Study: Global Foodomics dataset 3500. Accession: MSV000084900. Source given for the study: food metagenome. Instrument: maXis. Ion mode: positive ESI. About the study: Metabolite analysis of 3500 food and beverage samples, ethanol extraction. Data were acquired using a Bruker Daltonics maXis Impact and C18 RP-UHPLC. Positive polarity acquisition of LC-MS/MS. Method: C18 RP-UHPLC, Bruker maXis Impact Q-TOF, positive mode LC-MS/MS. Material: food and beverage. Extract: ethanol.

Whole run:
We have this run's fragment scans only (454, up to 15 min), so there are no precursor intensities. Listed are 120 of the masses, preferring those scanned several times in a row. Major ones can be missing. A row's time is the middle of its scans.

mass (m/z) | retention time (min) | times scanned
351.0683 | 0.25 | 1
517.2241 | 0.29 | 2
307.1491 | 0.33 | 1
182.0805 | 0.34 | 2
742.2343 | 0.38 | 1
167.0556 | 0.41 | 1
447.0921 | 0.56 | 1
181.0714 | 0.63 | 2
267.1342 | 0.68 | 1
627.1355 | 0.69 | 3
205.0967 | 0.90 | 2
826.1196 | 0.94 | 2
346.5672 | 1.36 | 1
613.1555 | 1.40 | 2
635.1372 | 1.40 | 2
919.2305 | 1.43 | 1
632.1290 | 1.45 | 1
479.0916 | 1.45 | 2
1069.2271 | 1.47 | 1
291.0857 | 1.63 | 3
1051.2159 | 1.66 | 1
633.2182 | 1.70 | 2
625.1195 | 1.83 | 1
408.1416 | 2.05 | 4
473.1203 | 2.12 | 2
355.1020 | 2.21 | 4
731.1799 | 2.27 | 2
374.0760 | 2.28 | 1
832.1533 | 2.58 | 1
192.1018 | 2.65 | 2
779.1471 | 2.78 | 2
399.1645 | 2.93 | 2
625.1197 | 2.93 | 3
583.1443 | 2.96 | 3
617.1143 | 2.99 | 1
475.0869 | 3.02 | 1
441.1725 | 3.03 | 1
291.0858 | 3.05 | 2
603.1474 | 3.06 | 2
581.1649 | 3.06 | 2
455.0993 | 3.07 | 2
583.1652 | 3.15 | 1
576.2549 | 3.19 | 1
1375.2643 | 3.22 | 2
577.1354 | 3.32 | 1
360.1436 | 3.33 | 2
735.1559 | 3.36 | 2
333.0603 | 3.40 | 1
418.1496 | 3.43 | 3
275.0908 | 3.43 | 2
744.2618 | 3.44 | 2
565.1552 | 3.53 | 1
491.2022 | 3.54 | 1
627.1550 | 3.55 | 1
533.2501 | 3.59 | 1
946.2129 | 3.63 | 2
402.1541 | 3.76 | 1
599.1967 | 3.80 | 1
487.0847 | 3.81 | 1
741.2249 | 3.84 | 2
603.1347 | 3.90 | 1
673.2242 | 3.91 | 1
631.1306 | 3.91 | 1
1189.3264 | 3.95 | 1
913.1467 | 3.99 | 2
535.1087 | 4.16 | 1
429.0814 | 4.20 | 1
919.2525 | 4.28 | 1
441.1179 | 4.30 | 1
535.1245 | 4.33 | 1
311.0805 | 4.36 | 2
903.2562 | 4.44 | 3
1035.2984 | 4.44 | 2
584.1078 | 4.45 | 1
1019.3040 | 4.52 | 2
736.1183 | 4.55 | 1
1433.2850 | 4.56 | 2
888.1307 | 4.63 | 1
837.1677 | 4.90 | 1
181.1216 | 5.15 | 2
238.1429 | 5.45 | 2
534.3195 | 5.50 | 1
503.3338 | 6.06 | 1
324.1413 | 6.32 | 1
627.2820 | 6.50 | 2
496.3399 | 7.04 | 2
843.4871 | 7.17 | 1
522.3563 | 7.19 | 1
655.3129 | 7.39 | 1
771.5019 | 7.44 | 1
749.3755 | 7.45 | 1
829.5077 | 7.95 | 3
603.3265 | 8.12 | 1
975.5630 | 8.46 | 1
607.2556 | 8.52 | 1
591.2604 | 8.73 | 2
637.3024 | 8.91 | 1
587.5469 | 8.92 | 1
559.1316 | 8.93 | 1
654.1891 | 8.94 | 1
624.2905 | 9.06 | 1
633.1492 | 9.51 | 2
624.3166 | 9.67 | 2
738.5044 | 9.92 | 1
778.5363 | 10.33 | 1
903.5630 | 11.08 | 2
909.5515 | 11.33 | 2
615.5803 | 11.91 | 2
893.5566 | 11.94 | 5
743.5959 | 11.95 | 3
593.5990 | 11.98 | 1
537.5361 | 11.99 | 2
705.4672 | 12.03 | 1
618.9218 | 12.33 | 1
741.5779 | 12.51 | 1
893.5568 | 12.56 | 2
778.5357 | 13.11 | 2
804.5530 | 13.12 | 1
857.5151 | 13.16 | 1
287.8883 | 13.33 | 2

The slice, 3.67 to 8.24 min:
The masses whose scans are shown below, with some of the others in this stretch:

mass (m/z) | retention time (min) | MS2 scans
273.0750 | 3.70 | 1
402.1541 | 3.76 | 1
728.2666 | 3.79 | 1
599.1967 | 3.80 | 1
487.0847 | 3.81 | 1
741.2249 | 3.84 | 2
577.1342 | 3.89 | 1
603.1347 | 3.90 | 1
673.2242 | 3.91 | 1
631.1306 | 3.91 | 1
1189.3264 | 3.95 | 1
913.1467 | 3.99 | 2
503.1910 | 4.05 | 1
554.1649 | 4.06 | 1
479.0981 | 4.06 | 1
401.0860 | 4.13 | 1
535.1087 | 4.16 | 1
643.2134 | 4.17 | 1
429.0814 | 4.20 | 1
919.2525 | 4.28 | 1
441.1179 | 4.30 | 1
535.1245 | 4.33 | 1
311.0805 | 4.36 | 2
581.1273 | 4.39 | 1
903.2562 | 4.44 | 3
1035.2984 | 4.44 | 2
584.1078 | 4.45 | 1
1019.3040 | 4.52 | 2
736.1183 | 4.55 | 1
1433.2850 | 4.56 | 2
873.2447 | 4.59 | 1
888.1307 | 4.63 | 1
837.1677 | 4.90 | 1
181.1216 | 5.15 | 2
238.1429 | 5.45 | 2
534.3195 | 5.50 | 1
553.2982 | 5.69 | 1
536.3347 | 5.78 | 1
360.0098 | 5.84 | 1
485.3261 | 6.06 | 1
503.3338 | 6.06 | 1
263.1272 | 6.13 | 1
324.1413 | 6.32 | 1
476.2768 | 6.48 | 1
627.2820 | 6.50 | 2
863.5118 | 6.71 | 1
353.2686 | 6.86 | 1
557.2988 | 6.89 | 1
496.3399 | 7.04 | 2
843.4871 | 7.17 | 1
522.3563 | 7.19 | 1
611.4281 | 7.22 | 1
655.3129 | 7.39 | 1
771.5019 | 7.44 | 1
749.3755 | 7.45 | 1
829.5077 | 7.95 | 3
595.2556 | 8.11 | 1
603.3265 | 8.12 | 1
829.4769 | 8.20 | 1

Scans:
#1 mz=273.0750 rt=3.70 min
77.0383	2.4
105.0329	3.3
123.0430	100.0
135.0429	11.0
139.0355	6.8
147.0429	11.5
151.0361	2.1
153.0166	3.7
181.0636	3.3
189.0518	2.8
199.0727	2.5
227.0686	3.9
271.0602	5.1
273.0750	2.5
Level 3: related to the [M+H]+ ion of 7,8,2'-Trihydroxyflavone, O=c1cc(-c2ccccc2O)oc2c(O)c(O)ccc12, with +H2 (+2.0157 Da). Formula C15H12O5, [M+H]+. Most simply two more hydrogens (a reduced form), position undetermined. The formula is firmer than the structure.
Peaks: 273.0750 precursor | 227.0686 C14H11O3+ (CH2O2 lost) | 181.0636 C13H9O+ (C2H4O4 lost) | 153.0166 C7H5O4+ | 135.0429 C8H7O2+ | 123.0430 C7H7O2+ | 105.0329 C7H5O+ | 77.0383 C6H5+

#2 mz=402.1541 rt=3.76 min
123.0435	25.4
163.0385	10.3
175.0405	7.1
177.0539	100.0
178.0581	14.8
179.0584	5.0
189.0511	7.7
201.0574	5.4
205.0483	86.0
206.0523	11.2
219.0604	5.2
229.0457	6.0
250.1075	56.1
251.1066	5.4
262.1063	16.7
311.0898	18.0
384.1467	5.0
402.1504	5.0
Formula C21H23NO7, ion [M+H]+. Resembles Puerins I-IV (C(C)N1C(=O)CCC1c1c(O)cc(O)c2c1OC(c1ccc(O)c(O)c1)C(O)C2) but not peak for peak; possibly an isomer. (Flavonoids).
Peaks: 402.1504 precursor | 311.0898 C18H15O5+ (C3H9NO2 lost) | 262.1063 C14H16NO4+ | 250.1075 C13H16NO4+ | 205.0483 C11H9O4+ | 177.0539 C10H9O3+ | 163.0385 C9H7O3+ | 123.0435 C7H7O2+

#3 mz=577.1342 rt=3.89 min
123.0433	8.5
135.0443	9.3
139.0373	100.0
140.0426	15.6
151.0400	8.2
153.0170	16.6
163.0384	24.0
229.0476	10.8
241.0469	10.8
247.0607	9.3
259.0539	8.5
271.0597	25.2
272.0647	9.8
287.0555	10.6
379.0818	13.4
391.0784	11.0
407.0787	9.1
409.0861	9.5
Likely formula C30H24O12 ([M+H]+, ion C30H25O12+).
Possible structures for C30H24O12 [M+H]+ (probability): O=C1C=C2c3c(cc(O)c4c3OC(c3ccc(O)c(O)c3)C(O)C4)OC23CC1(O)OC1Cc2c(O)cc(O)cc2OC13, p=8% | Oc1ccc2c(c1)OC(c1cc(O)c(O)c(O)c1)C1OC3c4ccc(O)cc4OC(c4cc(O)c(O)c(O)c4)C3OC21 (in silico), p=7% | Geranin c, Oc1ccc(C23Oc4cc(O)cc(O)c4C(c4c(cc(O)c5c4OC(c4cc(O)c(O)c(O)c4)C(O)C5)O2)C3O)cc1, p=4% | none of these, p=81%
Peaks: 391.0784 C22H15O7+ | 379.0818 C21H15O7+ | 287.0555 C15H11O6+ | 271.0597 C15H11O5+ | 247.0607 C13H11O5+ | 241.0469 C14H9O4+ | 229.0476 C13H9O4+ | 163.0384 C9H7O3+ | 153.0170 C7H5O4+ | 135.0443 C8H7O2+ | 123.0433 C7H7O2+

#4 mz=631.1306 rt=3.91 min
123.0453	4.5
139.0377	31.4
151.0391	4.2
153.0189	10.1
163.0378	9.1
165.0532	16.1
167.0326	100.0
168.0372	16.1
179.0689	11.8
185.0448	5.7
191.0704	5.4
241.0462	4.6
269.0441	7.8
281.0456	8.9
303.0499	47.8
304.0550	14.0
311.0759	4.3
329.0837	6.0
Tentative composition C29H27O16+.
Peaks: 329.0837 C14H17O9+ | 311.0759 C14H15O8+ | 303.0499 C15H11O7+ | 269.0441 C15H9O5+ | 191.0704 C11H11O3+ | 185.0448 C8H9O5+ | 179.0689 C10H11O3+ | 167.0326 C8H7O4+ | 165.0532 C9H9O3+ | 163.0378 C9H7O3+ | 151.0391 C8H7O3+

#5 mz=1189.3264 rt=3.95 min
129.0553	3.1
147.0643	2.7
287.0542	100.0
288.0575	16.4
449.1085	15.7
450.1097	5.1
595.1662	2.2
Ion formula C54H61O30+; adduct and structure open. Class: Flavonoids.
Possible structures for C27H30O15 [2M+H]+ (probability): kaempferol-3-O-rutinoside, CC1OC(OCC2OC(Oc3c(-c4ccc(O)cc4)oc4cc(O)cc(O)c4c3=O)C(O)C(O)C2O)C(O)C(O)C1O, p=18% | Kaempferol-7-O-neohesperidoside, CC1OC(OC2C(Oc3c(-c4ccc(O)cc4)oc4cc(O)cc(O)c4c3=O)OC(CO)C(O)C2O)C(O)C(O)C1O, p=5% | kaempferol 3-O-rhamnoside-7-O-glucoside, CC1OC(Oc2c(-c3ccc(O)cc3)oc3cc(OC4OC(CO)C(O)C(O)C4O)cc(O)c3c2=O)C(O)C(O)C1O, p=4% | Kaempferol 7-O-rutinoside, CC1OC(OCC2OC(Oc3cc(O)c4c(=O)c(O)c(-c5ccc(O)cc5)oc4c3)C(O)C(O)C2O)C(O)C(O)C1O, p=4% | Kaempferol-3-O-glucoside-3''-rhamnoside, CC1OC(OC2C(O)C(CO)OC(Oc3c(-c4ccc(O)cc4)oc4cc(O)cc(O)c4c3=O)C2O)C(O)C(O)C1O, p=3% | none of these, p=66%
Peaks: 287.0542 C15H11O6+

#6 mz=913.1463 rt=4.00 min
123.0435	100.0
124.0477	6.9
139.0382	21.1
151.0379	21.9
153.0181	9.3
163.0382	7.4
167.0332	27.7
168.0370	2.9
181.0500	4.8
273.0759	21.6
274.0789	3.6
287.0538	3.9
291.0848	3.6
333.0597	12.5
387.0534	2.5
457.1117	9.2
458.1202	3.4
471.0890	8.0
Tentative composition C44H33O22+.
Possible structures (probability): O=C(OC1Cc2c(O)cc(O)cc2OC1C1=CC(=O)C2(O)C3C(C4Oc5cc(O)cc(O)c5CC4OC(=O)c4cc(O)c(O)c(O)c4)=CC(=O)C4(O)C1C2(O)OC34O)c1cc(O)c(O)c(O)c1 as [M+H-H2O]+, p=15% | O=C(OC1Cc2c(O)cc(O)cc2OC1C1=CC(=O)C2(O)C(=O)C1C1(O)C(=O)C=C(C3Oc4cc(O)cc(O)c4CC3OC(=O)c3cc(O)c(O)c(O)c3)C2C1=O)c1cc(O)c(O)c(O)c1 as [M+H]+, p=9% | O=C1C(O)=CC2(C3Oc4cc(O)cc(O)c4CC3OC(=O)c3cc(O)c(O)c(O)c3)C(=C1O)C(=O)C1(O)C(=O)C=C(C3Oc4cc(O)cc(O)c4CC3OC(=O)c3cc(O)c(O)c(O)c3)C12 as [M+H]+, p=9% | none of these, p=67%
Peaks: 471.0890 C23H19O11+ | 457.1117 C23H21O10+ | 333.0597 C16H13O8+ | 273.0759 C15H13O5+ | 181.0500 C9H9O4+ | 167.0332 C8H7O4+ | 163.0382 C9H7O3+ | 153.0181 C7H5O4+ | 151.0379 C8H7O3+ | 123.0435 C7H7O2+

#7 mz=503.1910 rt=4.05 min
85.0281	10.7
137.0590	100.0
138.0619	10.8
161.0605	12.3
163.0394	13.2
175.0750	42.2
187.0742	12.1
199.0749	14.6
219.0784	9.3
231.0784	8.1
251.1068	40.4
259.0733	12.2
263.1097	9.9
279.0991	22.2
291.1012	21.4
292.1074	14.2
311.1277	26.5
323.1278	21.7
Ion formula C26H31O10+; adduct and structure open.
Peaks: 323.1278 C20H19O4+ | 311.1277 C19H19O4+ | 292.1074 C19H16O3+• | 291.1012 C19H15O3+ | 279.0991 C18H15O3+ | 263.1097 C11H19O7+ | 259.0733 C18H11O2+ | 251.1068 C17H15O2+ | 231.0784 C17H11O+ | 219.0784 C16H11O+ | 199.0749 C13H11O2+ | 187.0742 C12H11O2+ | 175.0750 C11H11O2+ | 163.0394 C9H7O3+ | 137.0590 C8H9O2+ | 85.0281 C4H5O2+

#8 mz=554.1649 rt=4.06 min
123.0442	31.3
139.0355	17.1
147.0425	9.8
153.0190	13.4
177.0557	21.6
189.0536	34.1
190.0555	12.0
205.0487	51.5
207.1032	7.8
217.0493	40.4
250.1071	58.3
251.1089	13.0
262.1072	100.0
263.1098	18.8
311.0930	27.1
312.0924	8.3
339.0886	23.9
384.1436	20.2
Tentative: Purines I-IV gallate (C28H27NO11, [M+H]+), CCN1C(=O)CCC1c1c(O)cc(O)c2c1OC(c1ccc(O)c(O)c1)C(OC(=O)c1cc(O)c(O)c(O)c1)C2, or a close isomer.
Peaks: 384.1436 C21H22NO6+ | 262.1072 C14H16NO4+ | 250.1071 C13H16NO4+ | 205.0487 C11H9O4+ | 189.0536 C11H9O3+ | 177.0557 C13H7N+• | 123.0442 C7H7O2+

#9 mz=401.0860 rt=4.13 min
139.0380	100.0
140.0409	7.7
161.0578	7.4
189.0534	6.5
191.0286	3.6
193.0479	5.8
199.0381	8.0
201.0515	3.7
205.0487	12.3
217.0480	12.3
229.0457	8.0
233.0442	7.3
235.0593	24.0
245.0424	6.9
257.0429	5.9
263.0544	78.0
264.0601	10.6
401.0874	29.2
Likely formula C20H16O9 ([M+H]+, ion C20H17O9+). Class: Flavonoids.
Possible structures for C20H16O9 [M+H]+ (probability): Theaflagallin, O=c1cc(C2Oc3cc(O)cc(O)c3CC2O)cc2cc(O)c(O)c(O)c2c1O, p=38% | O=c1ccc2c(C3Oc4cc(O)cc(O)c4CC3O)cc(O)c(O)c2c(O)c1O, p=32% | none of these, p=30%
Peaks: 401.0874 precursor | 263.0544 C13H11O6+ | 257.0429 C14H9O5+ | 245.0424 C13H9O5+ | 235.0593 C12H11O5+ | 233.0442 C12H9O5+ | 217.0480 C12H9O4+ | 205.0487 C11H9O4+ | 199.0381 C12H7O3+ | 193.0479 C10H9O4+ | 189.0534 C11H9O3+

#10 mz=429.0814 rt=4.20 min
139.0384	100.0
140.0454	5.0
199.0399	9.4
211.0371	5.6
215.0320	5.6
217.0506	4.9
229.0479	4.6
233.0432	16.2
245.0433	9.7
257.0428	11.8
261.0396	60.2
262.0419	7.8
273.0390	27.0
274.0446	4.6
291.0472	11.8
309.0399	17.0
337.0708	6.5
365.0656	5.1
Likely formula C21H16O10 ([M+H]+, ion C21H17O10+).
Possible structures for C21H16O10 [M+H]+ (probability): Theaflavic acid, O=C(O)c1cc(O)c(=O)c2c(O)c(O)cc(C3Oc4cc(O)cc(O)c4CC3O)c2c1, p=38% | O=C(O)c1cc(O)c(=O)c2c(O)c(O)c(O)c(C3COc4cc(O)cc(O)c4C3)c2c1, p=7% | O=COc1cc(=O)c(O)c2c(O)c(O)cc(C3Oc4cc(O)cc(O)c4CC3O)c2c1, p=4% | O=C1C=C(C2Oc3cc(O)cc(O)c3CC2O)C2c3cc(O)c(O)c(O)c3C(=O)C12O, p=3% | none of these, p=48%
Peaks: 365.0656 C20H13O7+ (CH2O2 + H2O lost) | 337.0708 C19H13O6+ (C2H4O4 lost) | 309.0399 C17H9O6+ | 291.0472 C14H11O7+ | 273.0390 C14H9O6+ | 261.0396 C13H9O6+ | 257.0428 C14H9O5+ | 245.0433 C13H9O5+ | 233.0432 C12H9O5+ | 229.0479 C13H9O4+ | 215.0320 C12H7O4+ | 211.0371 C13H7O3+

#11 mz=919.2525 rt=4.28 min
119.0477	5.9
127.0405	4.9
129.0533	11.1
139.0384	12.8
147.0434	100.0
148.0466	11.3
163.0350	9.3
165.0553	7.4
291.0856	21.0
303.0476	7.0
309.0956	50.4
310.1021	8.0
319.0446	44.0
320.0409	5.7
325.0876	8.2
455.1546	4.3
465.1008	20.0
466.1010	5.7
Ion formula C42H47O23+; adduct and structure open. Class: Flavonoids.
Peaks: 465.1008 C21H21O12+ | 455.1546 C21H27O11+ | 319.0446 C15H11O8+ | 309.0956 C15H17O7+ | 303.0476 C15H11O7+ | 291.0856 C15H15O6+ | 147.0434 C9H7O2+ | 129.0533 C6H9O3+ | 119.0477 C8H7O+

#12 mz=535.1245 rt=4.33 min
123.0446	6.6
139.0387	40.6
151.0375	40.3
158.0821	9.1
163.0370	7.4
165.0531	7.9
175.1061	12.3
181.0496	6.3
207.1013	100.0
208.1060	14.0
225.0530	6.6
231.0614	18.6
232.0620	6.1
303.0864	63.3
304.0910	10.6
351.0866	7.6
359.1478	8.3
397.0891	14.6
Likely formula C28H22O11 ([M+H]+, ion C28H23O11+). This scan alone may not settle the call.
Possible structures for C28H22O11 [M+H]+ (probability): Theanaphthoquinone, O=C1C=C(C2Oc3cc(O)cc(O)c3CC2O)c2cc(C3Oc4cc(O)cc(O)c4CC3O)cc(O)c2C1=O, p=39% | none of these, p=61%
Peaks: 397.0891 C21H17O8+ | 351.0866 C20H15O6+ | 303.0864 C16H15O6+ | 225.0530 C14H9O3+ | 207.1013 C12H15O3+ | 181.0496 C9H9O4+ | 165.0531 C9H9O3+ | 151.0375 C8H7O3+ | 123.0446 C7H7O2+

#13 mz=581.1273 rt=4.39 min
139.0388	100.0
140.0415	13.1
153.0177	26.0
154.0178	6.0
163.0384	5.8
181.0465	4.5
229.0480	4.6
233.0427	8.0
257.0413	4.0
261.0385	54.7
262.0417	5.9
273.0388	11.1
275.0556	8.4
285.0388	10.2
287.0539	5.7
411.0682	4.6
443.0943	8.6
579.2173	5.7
Likely formula C29H24O13 ([M+H]+, ion C29H25O13+).
Possible structures for C29H24O13 [M+H]+ (probability): O=C1C(O)=CC2(C3Oc4cc(O)cc(O)c4CC3O)Oc3c(O)c(O)cc(C4Oc5cc(O)cc(O)c5CC4O)c3C12, p=27% | O=c1cc(C2Oc3cc(O)cc(O)c3CC2O)cc2c(C3Oc4cc(O)cc(O)c4CC3O)c(O)c(O)c(O)c2c1O, p=9% | O=C1C(C2Oc3cc(O)cc(O)c3CC2O)=CC2c3c(C4Oc5cc(O)cc(O)c5CC4O)cc(O)c(O)c3OC12O, p=6% | O=c1c(O)c(O)c(C2Oc3cc(O)cc(O)c3CC2O)cc2c(C3Oc4cc(O)cc(O)c4CC3O)cc(O)c(O)c12, p=6% | none of these, p=52%
Peaks: 443.0943 C22H19O10+ | 411.0682 C21H15O9+ | 287.0539 C15H11O6+ | 285.0388 C15H9O6+ | 275.0556 C14H11O6+ | 273.0388 C14H9O6+ | 261.0385 C13H9O6+ | 233.0427 C12H9O5+ | 229.0480 C13H9O4+ | 163.0384 C9H7O3+ | 153.0177 C7H5O4+

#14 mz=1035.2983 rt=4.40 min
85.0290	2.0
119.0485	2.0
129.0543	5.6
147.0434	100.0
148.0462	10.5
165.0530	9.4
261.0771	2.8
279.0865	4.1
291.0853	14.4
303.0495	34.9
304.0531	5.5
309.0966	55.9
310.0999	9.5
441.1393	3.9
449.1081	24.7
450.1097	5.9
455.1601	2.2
Ion formula C47H55O26+; adduct and structure open. Class: Flavonoids.
Peaks: 449.1081 C21H21O11+ | 309.0966 C15H17O7+ | 303.0495 C15H11O7+ | 291.0853 C15H15O6+ | 279.0865 C14H15O6+ | 165.0530 C9H9O3+ | 147.0434 C9H7O2+ | 129.0543 C6H9O3+

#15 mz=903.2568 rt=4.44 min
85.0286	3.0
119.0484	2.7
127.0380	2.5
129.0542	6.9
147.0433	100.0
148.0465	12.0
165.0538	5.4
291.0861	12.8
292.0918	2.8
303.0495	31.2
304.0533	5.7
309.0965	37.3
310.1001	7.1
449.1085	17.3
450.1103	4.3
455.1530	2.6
Ion formula C42H47O22+; adduct and structure open. Class: Flavonoids.
Peaks: 309.0965 C15H17O7+ | 303.0495 C15H11O7+ | 291.0861 C15H15O6+ | 165.0538 C9H9O3+ | 147.0433 C9H7O2+ | 129.0542 C6H9O3+

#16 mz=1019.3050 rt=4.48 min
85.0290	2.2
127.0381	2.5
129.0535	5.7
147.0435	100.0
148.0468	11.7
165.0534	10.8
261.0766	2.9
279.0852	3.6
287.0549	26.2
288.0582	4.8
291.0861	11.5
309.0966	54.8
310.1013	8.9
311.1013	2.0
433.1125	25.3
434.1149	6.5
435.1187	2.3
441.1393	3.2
Ion formula C47H55O25+; adduct and structure open. Class: Flavonoids.
Peaks: 433.1125 C21H21O10+ | 309.0966 C15H17O7+ | 291.0861 C15H15O6+ | 287.0549 C15H11O6+ | 165.0534 C9H9O3+ | 147.0435 C9H7O2+ | 129.0535 C6H9O3+

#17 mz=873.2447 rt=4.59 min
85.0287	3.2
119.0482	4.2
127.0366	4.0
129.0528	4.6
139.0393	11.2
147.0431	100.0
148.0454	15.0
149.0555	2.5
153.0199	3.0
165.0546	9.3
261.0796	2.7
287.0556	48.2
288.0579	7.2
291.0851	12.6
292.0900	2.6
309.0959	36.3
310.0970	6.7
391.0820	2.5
Level 3: C41H44O21 | [M+H]+ | camellikaempferoside A or isomer | CC1OC(OCC2OC(Oc3c(-c4ccc(O)cc4)oc4cc(O)cc(O)c4c3=O)C(OC(=O)C=Cc3ccc(O)cc3)C(OC3OCC(O)C(O)C3O)C2O)C(O)C(O)C1O.
Peaks: 309.0959 C15H17O7+ | 291.0851 C15H15O6+ | 287.0556 C15H11O6+ | 261.0796 C7H17O10+ | 165.0546 C9H9O3+ | 147.0431 C9H7O2+ | 119.0482 C8H7O+

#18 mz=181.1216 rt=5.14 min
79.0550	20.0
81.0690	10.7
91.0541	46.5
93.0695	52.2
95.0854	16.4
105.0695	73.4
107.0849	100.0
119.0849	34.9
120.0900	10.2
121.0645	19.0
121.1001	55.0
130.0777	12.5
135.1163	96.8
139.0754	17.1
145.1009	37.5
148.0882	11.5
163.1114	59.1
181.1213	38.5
C11H16O2, [M+H]+: Dihydroactinidiolide or an isomer (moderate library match). CC1(C)CCCC2(C)OC(=O)C=C12. Compound class: Organoheterocyclic compounds / Benzofurans.
Peaks: 181.1213 precursor | 163.1114 C11H15O+ (H2O lost) | 145.1009 C11H13+ (2 H2O lost) | 139.0754 C8H11O2+ (C3H6 lost) | 135.1163 C10H15+ (CH2O2 lost) | 130.0777 C10H10+• | 121.1001 C9H13+ (C2H4O2 lost) | 121.0645 C8H9O+ (C3H8O lost) | 119.0849 C9H11+ (C2H6O2 lost) | 107.0849 C8H11+ (C3H6O2 lost) | 105.0695 C8H9+ (C3H8O2 lost) | 95.0854 C7H11+ (C4H6O2 lost) | 93.0695 C7H9+ (C4H8O2 lost) | 91.0541 C7H7+ (C4H10O2 lost) | 81.0690 C6H9+ | 79.0550 C6H7+

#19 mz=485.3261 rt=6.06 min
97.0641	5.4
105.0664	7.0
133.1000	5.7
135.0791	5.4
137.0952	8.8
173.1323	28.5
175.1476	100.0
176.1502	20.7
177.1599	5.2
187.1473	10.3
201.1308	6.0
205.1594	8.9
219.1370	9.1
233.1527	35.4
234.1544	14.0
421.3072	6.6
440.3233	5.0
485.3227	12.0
Likely formula C30H44O5 ([M+H]+, ion C30H45O5+). Class: Prenol lipids.
Peaks: 485.3227 precursor | 421.3072 C29H41O2+ (CH2O2 + H2O lost) | 233.1527 C15H21O2+ | 219.1370 C14H19O2+ | 205.1594 C14H21O+ | 187.1473 C14H19+ | 175.1476 C13H19+ | 173.1323 C13H17+ | 137.0952 C9H13O+ | 135.0791 C9H11O+ | 133.1000 C10H13+ | 97.0641 C6H9O+

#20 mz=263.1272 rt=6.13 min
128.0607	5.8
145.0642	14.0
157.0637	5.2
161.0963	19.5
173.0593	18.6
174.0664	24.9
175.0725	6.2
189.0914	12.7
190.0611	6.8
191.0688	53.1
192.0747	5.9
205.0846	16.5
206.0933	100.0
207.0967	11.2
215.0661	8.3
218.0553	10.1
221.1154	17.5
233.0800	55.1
[M+H]+ of C15H18O4. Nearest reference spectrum Ethanone, 1-(5,8-dimethoxy-2,2-dimethyl-2H-1-benzopyran-6-yl)-, O(C)c1cc(C(C)=O)c(OC)c2c1OC(C)(C)C=C2; the fit is partial, so an isomer is as likely.
Peaks: 233.0800 C13H13O4+ (C2H6 lost) | 221.1154 C13H17O3+ (C2H2O lost) | 206.0933 C12H14O3+• | 205.0846 C12H13O3+ (C3H6O lost) | 191.0688 C11H11O3+ (C4H8O lost) | 189.0914 C12H13O2+ (C3H6O2 lost) | 174.0664 C11H10O2+• | 173.0593 C11H9O2+ (C4H10O2 lost) | 161.0963 C11H13O+ | 157.0637 C11H9O+ | 145.0642 C10H9O+

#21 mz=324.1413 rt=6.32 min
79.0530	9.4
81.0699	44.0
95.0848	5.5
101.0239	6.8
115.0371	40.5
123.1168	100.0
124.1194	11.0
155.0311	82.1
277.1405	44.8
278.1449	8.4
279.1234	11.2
Likely formula C14H23NO6 ([M+Na]+, ion C14H23NNaO6+). Class: Fatty Acyls.
Peaks: 155.0311 C5H8NaO4+ | 123.1168 C9H15+ | 115.0371 C3H8NaO3+ | 101.0239 C4H5O3+ | 95.0848 C7H11+ | 81.0699 C6H9+ | 79.0530 C6H7+

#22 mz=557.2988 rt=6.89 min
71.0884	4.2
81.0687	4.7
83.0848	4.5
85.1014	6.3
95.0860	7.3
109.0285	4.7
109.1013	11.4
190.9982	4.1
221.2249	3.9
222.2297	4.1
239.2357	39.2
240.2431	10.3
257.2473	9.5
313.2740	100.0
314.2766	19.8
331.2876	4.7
Tentatively the lipid SQMG 16:0 (C25H48O11S, [M+H]+).
Peaks: 313.2740 C19H37O3+ | 257.2473 C16H33O2+ | 239.2357 C16H31O+ | 109.1013 C8H13+ | 109.0285 C6H5O2+ | 95.0860 C7H11+ | 85.1014 C6H13+ | 83.0848 C6H11+ | 81.0687 C6H9+

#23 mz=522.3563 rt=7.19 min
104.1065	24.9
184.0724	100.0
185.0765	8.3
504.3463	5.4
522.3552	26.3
Ion formula C26H53NO7P+; adduct and structure open. Class: Glycerophospholipids.
Peaks: 522.3552 precursor | 504.3463 C26H51NO6P+ (H2O lost) | 184.0724 C5H15NO4P+ | 104.1065 C5H14NO+

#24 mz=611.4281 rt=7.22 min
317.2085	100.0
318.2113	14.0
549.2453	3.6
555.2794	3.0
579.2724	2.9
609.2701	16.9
Tentative composition C36H60NaO6+.

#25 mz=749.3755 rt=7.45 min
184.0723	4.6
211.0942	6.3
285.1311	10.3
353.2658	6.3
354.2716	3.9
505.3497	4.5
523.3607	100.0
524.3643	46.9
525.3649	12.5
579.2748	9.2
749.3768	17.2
Tentatively the lipid SQDG 25:1;O2 (C34H62O14S, [M+Na]+). Another ion of the same compound would help confirm this.
Peaks: 749.3768 precursor | 579.2748 C25H48NaO11S+ | 505.3497 C28H50NaO6+

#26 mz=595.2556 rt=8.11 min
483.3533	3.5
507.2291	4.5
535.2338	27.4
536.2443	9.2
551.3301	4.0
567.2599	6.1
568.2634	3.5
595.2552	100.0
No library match. Formula: undetermined. Precursor loses CO to 567.2599, C2H4O2 to 535.2338.

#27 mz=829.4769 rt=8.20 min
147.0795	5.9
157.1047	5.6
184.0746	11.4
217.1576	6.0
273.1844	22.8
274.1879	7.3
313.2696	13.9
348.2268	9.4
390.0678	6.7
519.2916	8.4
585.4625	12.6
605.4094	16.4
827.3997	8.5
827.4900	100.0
Tentative composition C41H75NaO13P+. This scan alone may not settle the call. Much of the strong signal is not assigned to this ion.

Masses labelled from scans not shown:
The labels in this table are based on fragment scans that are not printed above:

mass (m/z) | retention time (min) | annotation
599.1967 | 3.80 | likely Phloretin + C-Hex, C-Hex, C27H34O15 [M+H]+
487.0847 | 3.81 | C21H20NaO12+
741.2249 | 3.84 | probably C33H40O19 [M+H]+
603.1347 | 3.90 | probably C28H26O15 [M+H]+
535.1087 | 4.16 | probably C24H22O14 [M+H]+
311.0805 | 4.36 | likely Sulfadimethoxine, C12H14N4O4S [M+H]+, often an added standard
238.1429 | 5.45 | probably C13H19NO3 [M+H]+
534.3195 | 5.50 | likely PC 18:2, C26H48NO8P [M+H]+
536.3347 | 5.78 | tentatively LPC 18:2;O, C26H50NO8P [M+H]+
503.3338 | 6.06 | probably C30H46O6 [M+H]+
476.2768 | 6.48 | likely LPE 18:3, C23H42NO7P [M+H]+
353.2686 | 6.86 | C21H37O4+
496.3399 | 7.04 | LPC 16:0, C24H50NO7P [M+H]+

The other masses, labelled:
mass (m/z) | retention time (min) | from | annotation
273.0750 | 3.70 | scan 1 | probably C15H12O5 [M+H]+
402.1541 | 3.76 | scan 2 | tentatively Puerins I-IV or an isomer, C21H23NO7 [M+H]+
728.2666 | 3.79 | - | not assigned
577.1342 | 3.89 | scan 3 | probably C30H24O12 [M+H]+
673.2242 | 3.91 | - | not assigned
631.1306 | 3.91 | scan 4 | tentatively C29H27O16+
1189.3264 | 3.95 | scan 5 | C54H61O30+
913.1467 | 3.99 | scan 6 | tentatively C44H33O22+
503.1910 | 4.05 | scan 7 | C26H31O10+
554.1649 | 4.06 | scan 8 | tentatively Purines I-IV gallate or an isomer, C28H27NO11 [M+H]+
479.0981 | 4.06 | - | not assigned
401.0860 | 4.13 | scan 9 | probably C20H16O9 [M+H]+
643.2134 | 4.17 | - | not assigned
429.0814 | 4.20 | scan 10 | probably C21H16O10 [M+H]+
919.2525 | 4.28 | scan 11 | C42H47O23+
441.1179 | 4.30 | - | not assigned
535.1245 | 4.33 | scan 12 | probably C28H22O11 [M+H]+
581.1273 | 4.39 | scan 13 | probably C29H24O13 [M+H]+
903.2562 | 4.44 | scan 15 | C42H47O22+
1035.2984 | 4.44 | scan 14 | C47H55O26+
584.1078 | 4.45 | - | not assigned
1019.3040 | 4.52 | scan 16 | C47H55O25+
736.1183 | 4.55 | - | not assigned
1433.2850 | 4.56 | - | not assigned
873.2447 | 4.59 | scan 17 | tentatively camellikaempferoside A or an isomer, C41H44O21 [M+H]+
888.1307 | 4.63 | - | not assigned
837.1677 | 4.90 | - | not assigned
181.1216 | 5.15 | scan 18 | tentatively Dihydroactinidiolide or an isomer, C11H16O2 [M+H]+
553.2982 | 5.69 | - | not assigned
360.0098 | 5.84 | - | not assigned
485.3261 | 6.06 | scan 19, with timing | probably [M+H-H2O]+ of the molecule that gives 503.3338 (C30H46O6)
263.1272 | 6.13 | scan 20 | tentatively Ethanone, 1-(5,8-dimethoxy-2,2-dimethyl-2H-1-benzopyran-6-yl)- or an isomer, C15H18O4 [M+H]+
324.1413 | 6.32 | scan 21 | probably C14H23NO6 [M+Na]+
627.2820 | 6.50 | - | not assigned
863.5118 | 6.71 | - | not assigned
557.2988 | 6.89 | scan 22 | tentatively SQMG 16:0, C25H48O11S [M+H]+
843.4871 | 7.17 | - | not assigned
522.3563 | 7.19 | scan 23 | C26H53NO7P+
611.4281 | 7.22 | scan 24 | tentatively C36H60NaO6+
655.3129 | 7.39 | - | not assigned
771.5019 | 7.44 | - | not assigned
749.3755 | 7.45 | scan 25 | tentatively SQDG 25:1;O2, C34H62O14S [M+Na]+
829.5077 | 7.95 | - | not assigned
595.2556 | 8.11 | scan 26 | not assigned
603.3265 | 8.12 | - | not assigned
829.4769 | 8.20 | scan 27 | tentatively C41H75NaO13P+ (the spectrum may be mixed)

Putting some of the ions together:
- At 6.06 min, 2 masses probably come from one molecule, C30H46O6: 503.3338 [M+H]+ and 485.3261 [M+H-H2O]+.